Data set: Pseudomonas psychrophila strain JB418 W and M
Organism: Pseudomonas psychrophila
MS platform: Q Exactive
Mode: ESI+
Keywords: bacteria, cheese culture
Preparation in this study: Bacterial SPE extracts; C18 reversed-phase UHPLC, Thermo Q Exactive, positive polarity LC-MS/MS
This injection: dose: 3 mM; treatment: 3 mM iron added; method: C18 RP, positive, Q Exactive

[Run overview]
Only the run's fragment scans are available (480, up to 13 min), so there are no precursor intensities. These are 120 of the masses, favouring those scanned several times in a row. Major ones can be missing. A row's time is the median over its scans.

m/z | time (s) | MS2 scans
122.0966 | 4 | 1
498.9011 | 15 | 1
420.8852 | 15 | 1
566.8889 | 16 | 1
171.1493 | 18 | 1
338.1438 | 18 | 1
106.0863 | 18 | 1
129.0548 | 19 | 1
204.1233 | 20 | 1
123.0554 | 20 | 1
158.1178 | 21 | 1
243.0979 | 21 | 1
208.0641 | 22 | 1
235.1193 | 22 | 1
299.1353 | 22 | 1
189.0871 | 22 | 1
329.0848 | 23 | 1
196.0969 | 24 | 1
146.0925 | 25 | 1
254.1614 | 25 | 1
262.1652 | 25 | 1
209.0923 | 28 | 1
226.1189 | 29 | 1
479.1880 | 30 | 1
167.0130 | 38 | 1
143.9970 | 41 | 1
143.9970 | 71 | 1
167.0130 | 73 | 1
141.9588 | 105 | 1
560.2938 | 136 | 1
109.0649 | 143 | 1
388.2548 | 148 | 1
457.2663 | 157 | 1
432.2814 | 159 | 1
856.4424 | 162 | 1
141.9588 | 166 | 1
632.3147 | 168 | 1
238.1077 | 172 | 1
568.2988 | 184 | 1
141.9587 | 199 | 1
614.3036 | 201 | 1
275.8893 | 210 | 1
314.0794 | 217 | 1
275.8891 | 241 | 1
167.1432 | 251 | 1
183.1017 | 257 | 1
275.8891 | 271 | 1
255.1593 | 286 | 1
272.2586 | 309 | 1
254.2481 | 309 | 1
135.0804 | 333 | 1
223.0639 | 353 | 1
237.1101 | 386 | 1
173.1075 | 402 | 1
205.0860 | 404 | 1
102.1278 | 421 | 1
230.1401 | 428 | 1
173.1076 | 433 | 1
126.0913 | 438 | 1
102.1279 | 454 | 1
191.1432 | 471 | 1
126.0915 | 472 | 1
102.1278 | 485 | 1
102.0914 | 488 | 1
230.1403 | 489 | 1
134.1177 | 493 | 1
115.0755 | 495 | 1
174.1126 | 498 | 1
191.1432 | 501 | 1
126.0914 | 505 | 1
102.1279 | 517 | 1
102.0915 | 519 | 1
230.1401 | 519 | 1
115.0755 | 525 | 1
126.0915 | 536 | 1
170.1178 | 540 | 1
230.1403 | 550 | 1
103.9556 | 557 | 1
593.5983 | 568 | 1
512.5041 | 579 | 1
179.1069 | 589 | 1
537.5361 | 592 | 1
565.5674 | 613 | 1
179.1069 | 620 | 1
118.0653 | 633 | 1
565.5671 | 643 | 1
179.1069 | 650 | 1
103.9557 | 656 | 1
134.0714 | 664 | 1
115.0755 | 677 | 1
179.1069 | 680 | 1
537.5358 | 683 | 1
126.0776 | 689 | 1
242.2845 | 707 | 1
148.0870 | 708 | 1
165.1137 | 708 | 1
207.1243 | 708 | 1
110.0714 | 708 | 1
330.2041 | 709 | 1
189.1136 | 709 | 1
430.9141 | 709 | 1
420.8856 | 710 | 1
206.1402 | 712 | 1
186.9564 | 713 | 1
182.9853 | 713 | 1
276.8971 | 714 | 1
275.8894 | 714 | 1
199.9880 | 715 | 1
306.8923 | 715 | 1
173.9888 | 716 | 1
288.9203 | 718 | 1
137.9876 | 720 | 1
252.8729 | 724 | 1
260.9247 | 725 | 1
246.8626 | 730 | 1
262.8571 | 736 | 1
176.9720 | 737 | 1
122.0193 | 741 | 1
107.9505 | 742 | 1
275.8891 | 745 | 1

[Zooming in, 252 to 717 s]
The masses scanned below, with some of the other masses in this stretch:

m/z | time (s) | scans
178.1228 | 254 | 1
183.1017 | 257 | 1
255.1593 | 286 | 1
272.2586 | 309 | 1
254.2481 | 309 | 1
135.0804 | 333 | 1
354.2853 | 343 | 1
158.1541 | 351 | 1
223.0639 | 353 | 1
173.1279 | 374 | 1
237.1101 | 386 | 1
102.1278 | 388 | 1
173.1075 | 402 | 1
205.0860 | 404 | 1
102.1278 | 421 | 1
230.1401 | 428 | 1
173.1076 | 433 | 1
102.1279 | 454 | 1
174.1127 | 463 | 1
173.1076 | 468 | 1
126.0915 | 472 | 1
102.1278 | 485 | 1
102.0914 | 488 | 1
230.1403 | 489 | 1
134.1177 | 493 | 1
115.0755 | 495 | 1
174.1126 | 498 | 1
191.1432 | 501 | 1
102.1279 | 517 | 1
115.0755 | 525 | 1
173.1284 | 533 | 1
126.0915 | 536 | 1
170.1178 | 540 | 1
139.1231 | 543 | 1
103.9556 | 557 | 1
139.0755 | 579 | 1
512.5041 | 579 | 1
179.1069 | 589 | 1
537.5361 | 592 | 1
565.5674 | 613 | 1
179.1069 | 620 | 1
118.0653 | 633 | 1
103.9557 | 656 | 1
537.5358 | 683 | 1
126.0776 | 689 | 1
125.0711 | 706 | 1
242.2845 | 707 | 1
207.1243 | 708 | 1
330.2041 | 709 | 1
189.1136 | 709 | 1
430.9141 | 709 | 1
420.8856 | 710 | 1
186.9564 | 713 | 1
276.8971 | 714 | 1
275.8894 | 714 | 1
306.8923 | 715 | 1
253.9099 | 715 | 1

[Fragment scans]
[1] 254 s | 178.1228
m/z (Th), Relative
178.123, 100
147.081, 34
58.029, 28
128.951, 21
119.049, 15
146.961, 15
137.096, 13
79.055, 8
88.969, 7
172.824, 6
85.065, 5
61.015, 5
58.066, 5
Ion formula C11H16NO+; adduct and structure open.
Peak assignments: 58.029 C2H4NO+; 58.066 C3H8N+; 79.055 C6H7+ loss of C5H9NO; 85.065 C5H9O+ loss of C6H7N; 119.049 C8H7O+ loss of C3H9N; 137.096 C9H13O+ loss of C2H3N; 147.081 C10H11O+ loss of CH5N; 178.123 C11H16NO+ (precursor)

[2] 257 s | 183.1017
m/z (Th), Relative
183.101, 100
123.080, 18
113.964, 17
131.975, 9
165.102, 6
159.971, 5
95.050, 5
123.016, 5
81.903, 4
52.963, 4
Tentative composition C10H15O3+.

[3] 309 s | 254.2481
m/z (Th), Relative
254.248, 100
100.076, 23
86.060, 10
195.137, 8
Ion formula C16H32NO+; adduct and structure open.
Peak assignments: 86.060 C4H8NO+; 100.076 C5H10NO+; 254.248 C16H32NO+ (precursor)

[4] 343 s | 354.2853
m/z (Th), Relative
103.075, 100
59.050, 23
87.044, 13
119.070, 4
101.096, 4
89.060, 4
Likely formula C17H36O6 ([M+NH4]+, ion C17H40NO6+).
Chance of each structure for C17H36O6 [M+NH4]+: CCCCOCCOCCOCOCCOCCOCCCC, p=42%; something else, p=58%
Peak assignments: 59.050 C3H7O+; 87.044 C4H7O2+; 103.075 C5H11O2+; 119.070 C5H11O3+

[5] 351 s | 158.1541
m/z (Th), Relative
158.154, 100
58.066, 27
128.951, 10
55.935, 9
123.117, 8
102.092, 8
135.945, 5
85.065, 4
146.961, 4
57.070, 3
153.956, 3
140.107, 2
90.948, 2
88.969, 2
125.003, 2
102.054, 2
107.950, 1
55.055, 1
Likely formula C9H19NO ([M+H]+, ion C9H20NO+).
Chance of each structure for C9H19NO [M+H]+: 2,2,6,6-Tetramethyl-4-piperidinol, CC1(C)CC(O)CC(C)(C)N1, p=49%; 6-ethyl-2,2-dimethylpiperidin-4-ol, CCC1CC(O)CC(C)(C)N1, p=7%; 2,2,4,6-tetramethylpiperidin-4-ol, CC1CC(C)(O)CC(C)(C)N1, p=4%; something else, p=40%
Peak assignments: 55.055 C4H7+; 57.070 C4H9+; 58.066 C3H8N+; 85.065 C5H9O+ loss of C4H11N; 102.092 C5H12NO+ loss of C4H8; 123.117 C9H15+ loss of H2O + NH3; 158.154 C9H20NO+ (precursor)

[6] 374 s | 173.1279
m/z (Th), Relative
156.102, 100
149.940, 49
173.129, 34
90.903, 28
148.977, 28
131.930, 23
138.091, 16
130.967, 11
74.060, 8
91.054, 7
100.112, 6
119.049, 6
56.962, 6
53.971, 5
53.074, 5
Neutral losses: NH3 to 156.102, H2O + NH3 to 138.091. Small ions: 156.102 C8H14NO2+, 100.112 C6H14N+, 74.060 C3H8NO+.

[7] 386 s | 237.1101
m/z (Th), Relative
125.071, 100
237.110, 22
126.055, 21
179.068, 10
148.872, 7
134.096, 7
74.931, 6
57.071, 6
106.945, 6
Not annotated.

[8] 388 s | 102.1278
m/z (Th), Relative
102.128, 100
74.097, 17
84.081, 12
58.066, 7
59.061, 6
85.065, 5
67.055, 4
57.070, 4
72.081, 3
Likely formula C6H15N ([M+H]+, ion C6H16N+).
Chance of each structure for C6H15N [M+H]+: Triethylamine, CCN(CC)CC, p=35%; N,N-dimethylbutylamine, CCCCN(C)C, p=4%; hexylamine, CCCCCCN, p=3%; something else, p=58%
Peak assignments: 57.070 C4H9+ loss of C2H7N; 58.066 C3H8N+ loss of C3H8; 72.081 C4H10N+ loss of C2H6; 74.097 C4H12N+ loss of C2H4; 102.128 C6H16N+ (precursor)

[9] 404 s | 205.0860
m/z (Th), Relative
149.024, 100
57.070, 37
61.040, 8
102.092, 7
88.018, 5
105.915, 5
Ion formula C12H13O3+; adduct and structure open.
Peak assignments: 57.070 C4H9+; 149.024 C8H5O3+ loss of C4H8

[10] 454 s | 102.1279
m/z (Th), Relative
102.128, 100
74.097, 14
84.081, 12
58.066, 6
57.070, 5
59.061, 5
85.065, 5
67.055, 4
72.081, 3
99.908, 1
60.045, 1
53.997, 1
Likely formula C6H15N ([M+H]+, ion C6H16N+).
Chance of each structure for C6H15N [M+H]+: Triethylamine, CCN(CC)CC, p=49%; N,N-dimethylbutylamine, CCCCN(C)C, p=4%; hexylamine, CCCCCCN, p=3%; something else, p=44%
Peak assignments: 57.070 C4H9+ loss of C2H7N; 58.066 C3H8N+ loss of C3H8; 72.081 C4H10N+ loss of C2H6; 74.097 C4H12N+ loss of C2H4; 102.128 C6H16N+ (precursor)

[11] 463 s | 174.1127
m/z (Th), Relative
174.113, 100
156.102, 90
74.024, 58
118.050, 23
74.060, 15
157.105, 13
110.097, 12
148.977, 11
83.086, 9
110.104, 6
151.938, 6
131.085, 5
Likely formula C8H15NO3 ([M+H]+, ion C8H16NO3+).
Peak assignments: 74.024 C2H4NO2+; 74.060 C3H8NO+; 83.086 C6H11+ loss of C2H5NO3; 110.097 C7H12N+ loss of CH2O2 + H2O; 118.050 C4H8NO3+ loss of C4H8; 156.102 C8H14NO2+ loss of H2O; 174.113 C8H16NO3+ (precursor)

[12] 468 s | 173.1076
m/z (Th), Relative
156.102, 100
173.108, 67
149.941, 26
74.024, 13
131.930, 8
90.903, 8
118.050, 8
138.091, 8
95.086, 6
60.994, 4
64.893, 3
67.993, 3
Small ions: 95.086 C7H11+.

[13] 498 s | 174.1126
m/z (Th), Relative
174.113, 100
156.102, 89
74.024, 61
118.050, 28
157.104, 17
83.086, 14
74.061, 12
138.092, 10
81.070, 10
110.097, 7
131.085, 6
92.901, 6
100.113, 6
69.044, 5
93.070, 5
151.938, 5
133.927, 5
Likely formula C8H15NO3 ([M+H]+, ion C8H16NO3+).
Peak assignments: 74.024 C2H4NO2+; 74.061 C3H8NO+; 81.070 C6H9+ loss of C2H7NO3; 83.086 C6H11+ loss of C2H5NO3; 93.070 C7H9+; 100.113 C6H14N+ loss of C2H2O3; 110.097 C7H12N+ loss of CH2O2 + H2O; 118.050 C4H8NO3+ loss of C4H8; 138.092 C8H12NO+ loss of 2 H2O; 156.102 C8H14NO2+ loss of H2O; 174.113 C8H16NO3+ (precursor)

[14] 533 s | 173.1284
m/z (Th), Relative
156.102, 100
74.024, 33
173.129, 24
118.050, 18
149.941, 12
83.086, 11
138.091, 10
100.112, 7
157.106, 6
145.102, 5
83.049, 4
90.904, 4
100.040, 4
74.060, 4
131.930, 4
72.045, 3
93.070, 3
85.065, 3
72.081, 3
Formula only (level 4): C8H16N2O2, [M+H]+.
Peak assignments: 74.024 C2H4NO2+ loss of C6H13N; 83.049 C5H7O+ loss of C3H10N2O; 83.086 C6H11+ loss of C2H6N2O2; 100.040 C4H6NO2+ loss of C4H11N; 100.112 C6H14N+ loss of C2H3NO2; 138.091 C8H12NO+ loss of H2O + NH3; 156.102 C8H14NO2+ loss of NH3; 173.129 C8H17N2O2+ (precursor)

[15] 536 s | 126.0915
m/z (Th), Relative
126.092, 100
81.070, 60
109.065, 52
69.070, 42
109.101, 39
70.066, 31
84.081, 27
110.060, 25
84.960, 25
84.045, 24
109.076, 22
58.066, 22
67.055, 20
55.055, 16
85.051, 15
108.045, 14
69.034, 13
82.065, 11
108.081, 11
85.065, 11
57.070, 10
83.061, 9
Ion formula C7H12NO+; adduct and structure open.
Peak assignments: 55.055 C4H7+ loss of C3H5NO; 57.070 C4H9+ loss of C3H3NO; 58.066 C3H8N+ loss of C4H4O; 67.055 C5H7+ loss of C2H5NO; 69.034 C4H5O+ loss of C3H7N; 69.070 C5H9+ loss of C2H3NO; 70.066 C4H8N+ loss of C3H4O; 81.070 C6H9+ loss of CH3NO; 82.065 C5H8N+ loss of C2H4O; 84.045 C4H6NO+ loss of C3H6; 84.081 C5H10N+ loss of C2H2O; 85.065 C5H9O+ loss of C2H3N; 108.081 C7H10N+ loss of H2O; 109.065 C7H9O+ loss of NH3; 110.060 C6H8NO+ loss of CH4; 126.092 C7H12NO+ (precursor)

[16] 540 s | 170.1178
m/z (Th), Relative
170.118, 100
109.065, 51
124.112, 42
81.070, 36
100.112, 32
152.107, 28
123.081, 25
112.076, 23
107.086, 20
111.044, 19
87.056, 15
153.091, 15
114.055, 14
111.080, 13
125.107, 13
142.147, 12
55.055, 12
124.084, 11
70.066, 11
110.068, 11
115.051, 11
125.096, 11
Ion formula C9H16NO2+; adduct and structure open.
Peak assignments: 55.055 C4H7+; 70.066 C4H8N+; 81.070 C6H9+ loss of C3H7NO2; 100.112 C6H14N+ loss of C3H2O2; 107.086 C8H11+ loss of CH5NO2; 109.065 C7H9O+ loss of C2H7NO; 111.044 C6H7O2+ loss of C3H9N; 111.080 C7H11O+ loss of C2H5NO; 112.076 C6H10NO+ loss of C3H6O; 114.055 C5H8NO2+ loss of C4H8; 123.081 C8H11O+ loss of CH5NO; 124.112 C8H14N+ loss of CH2O2; 125.096 C8H13O+ loss of CH3NO; 152.107 C9H14NO+ loss of H2O; 153.091 C9H13O2+ loss of NH3; 170.118 C9H16NO2+ (precursor)

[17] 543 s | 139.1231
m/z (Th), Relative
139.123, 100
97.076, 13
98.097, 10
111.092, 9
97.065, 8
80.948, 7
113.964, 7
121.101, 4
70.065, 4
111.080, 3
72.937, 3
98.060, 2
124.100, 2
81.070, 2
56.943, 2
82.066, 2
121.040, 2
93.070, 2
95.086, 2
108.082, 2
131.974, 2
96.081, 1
Ion formula C8H15N2+; adduct and structure open.
Peak assignments: 70.065 C4H8N+ loss of C4H7N; 81.070 C6H9+ loss of C2H6N2; 82.066 C5H8N+ loss of C3H7N; 93.070 C7H9+ loss of CH6N2; 95.086 C7H11+ loss of CH4N2; 96.081 C6H10N+ loss of C2H5N; 97.076 C5H9N2+ loss of C3H6; 98.097 C6H12N+ loss of C2H3N; 108.082 C7H10N+ loss of CH5N; 111.092 C6H11N2+ loss of C2H4; 139.123 C8H15N2+ (precursor)

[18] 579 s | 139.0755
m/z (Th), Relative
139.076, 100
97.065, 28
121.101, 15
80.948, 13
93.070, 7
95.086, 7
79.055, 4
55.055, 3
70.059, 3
Ion formula C8H11O2+; adduct and structure open.
Peak assignments: 55.055 C4H7+ loss of C4H4O2; 79.055 C6H7+ loss of C2H4O2; 93.070 C7H9+ loss of CH2O2; 95.086 C7H11+ loss of CO2; 97.065 C6H9O+ loss of C2H2O; 139.076 C8H11O2+ (precursor)

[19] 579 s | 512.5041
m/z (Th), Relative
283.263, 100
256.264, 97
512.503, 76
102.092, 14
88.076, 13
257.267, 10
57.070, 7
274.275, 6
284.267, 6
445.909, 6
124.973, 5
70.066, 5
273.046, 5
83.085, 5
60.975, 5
Ion formula C32H66NO3+; adduct and structure open.
Peak assignments: 57.070 C4H9+; 70.066 C4H8N+; 83.085 C6H11+; 88.076 C4H10NO+; 102.092 C5H12NO+; 256.264 C16H34NO+; 274.275 C16H36NO2+; 283.263 C18H35O2+; 512.503 C32H66NO3+ (precursor)

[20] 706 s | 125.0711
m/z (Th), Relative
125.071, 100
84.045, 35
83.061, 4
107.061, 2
Ion formula C6H9N2O+; adduct and structure open.
Peak assignments: 83.061 C4H7N2+ loss of C2H2O; 84.045 C4H6NO+ loss of C2H3N; 107.061 C6H7N2+ loss of H2O; 125.071 C6H9N2O+ (precursor)

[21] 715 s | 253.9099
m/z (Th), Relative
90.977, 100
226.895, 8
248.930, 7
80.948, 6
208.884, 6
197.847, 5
Reads as inorganic or metal-containing ion.

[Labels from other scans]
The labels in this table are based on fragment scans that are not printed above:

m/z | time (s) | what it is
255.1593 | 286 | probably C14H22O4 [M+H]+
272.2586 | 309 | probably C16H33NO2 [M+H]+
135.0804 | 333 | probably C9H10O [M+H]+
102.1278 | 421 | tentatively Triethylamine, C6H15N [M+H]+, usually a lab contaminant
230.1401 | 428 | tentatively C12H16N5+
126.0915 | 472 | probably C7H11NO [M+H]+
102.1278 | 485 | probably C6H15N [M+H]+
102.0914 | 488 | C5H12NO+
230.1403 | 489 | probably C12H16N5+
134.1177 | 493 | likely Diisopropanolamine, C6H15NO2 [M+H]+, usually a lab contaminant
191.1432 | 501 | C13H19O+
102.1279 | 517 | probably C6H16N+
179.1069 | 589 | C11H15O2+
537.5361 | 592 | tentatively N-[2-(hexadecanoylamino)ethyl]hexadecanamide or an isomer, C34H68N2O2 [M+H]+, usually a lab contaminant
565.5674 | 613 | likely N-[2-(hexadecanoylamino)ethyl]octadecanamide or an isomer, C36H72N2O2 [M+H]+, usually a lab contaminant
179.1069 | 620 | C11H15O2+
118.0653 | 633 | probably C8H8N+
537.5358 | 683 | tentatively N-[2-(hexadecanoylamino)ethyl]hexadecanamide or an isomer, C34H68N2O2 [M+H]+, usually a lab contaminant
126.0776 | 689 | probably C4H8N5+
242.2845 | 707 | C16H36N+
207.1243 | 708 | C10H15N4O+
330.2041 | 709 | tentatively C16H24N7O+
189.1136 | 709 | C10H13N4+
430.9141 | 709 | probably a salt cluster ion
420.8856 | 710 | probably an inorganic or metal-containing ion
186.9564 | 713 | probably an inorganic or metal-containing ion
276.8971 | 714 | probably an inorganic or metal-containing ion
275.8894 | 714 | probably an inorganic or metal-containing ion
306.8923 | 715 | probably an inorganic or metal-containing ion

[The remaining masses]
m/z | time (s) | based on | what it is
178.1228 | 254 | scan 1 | C11H16NO+
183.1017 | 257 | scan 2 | tentatively C10H15O3+
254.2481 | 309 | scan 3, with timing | probably [M+H-H2O]+ of the molecule that gives 272.2586 (C16H33NO2)
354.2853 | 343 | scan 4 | probably C17H36O6 [M+NH4]+
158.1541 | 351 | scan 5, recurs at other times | probably C9H19NO [M+H]+ (perhaps background, or a peak's tail)
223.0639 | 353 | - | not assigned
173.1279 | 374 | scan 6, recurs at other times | not assigned (perhaps background, or a peak's tail)
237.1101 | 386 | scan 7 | not assigned
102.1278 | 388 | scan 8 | probably C6H15N [M+H]+
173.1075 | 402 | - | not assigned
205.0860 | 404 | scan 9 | C12H13O3+
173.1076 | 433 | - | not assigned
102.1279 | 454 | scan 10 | probably C6H15N [M+H]+
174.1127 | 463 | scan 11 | probably C8H15NO3 [M+H]+
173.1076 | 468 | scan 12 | not assigned
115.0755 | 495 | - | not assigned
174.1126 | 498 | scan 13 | probably C8H15NO3 [M+H]+
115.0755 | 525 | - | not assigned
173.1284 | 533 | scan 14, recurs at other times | probably C8H16N2O2 [M+H]+ (perhaps background, or a peak's tail)
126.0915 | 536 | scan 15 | C7H12NO+
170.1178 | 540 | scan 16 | C9H16NO2+
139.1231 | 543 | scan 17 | C8H15N2+
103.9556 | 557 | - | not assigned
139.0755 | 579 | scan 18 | C8H11O2+
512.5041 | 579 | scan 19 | C32H66NO3+
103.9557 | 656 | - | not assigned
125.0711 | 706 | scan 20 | C6H9N2O+
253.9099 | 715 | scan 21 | probably an inorganic or metal-containing ion

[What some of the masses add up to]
- At 309 s, 2 masses probably come from one molecule, C16H33NO2: 272.2586 [M+H]+ and 254.2481 [M+H-H2O]+.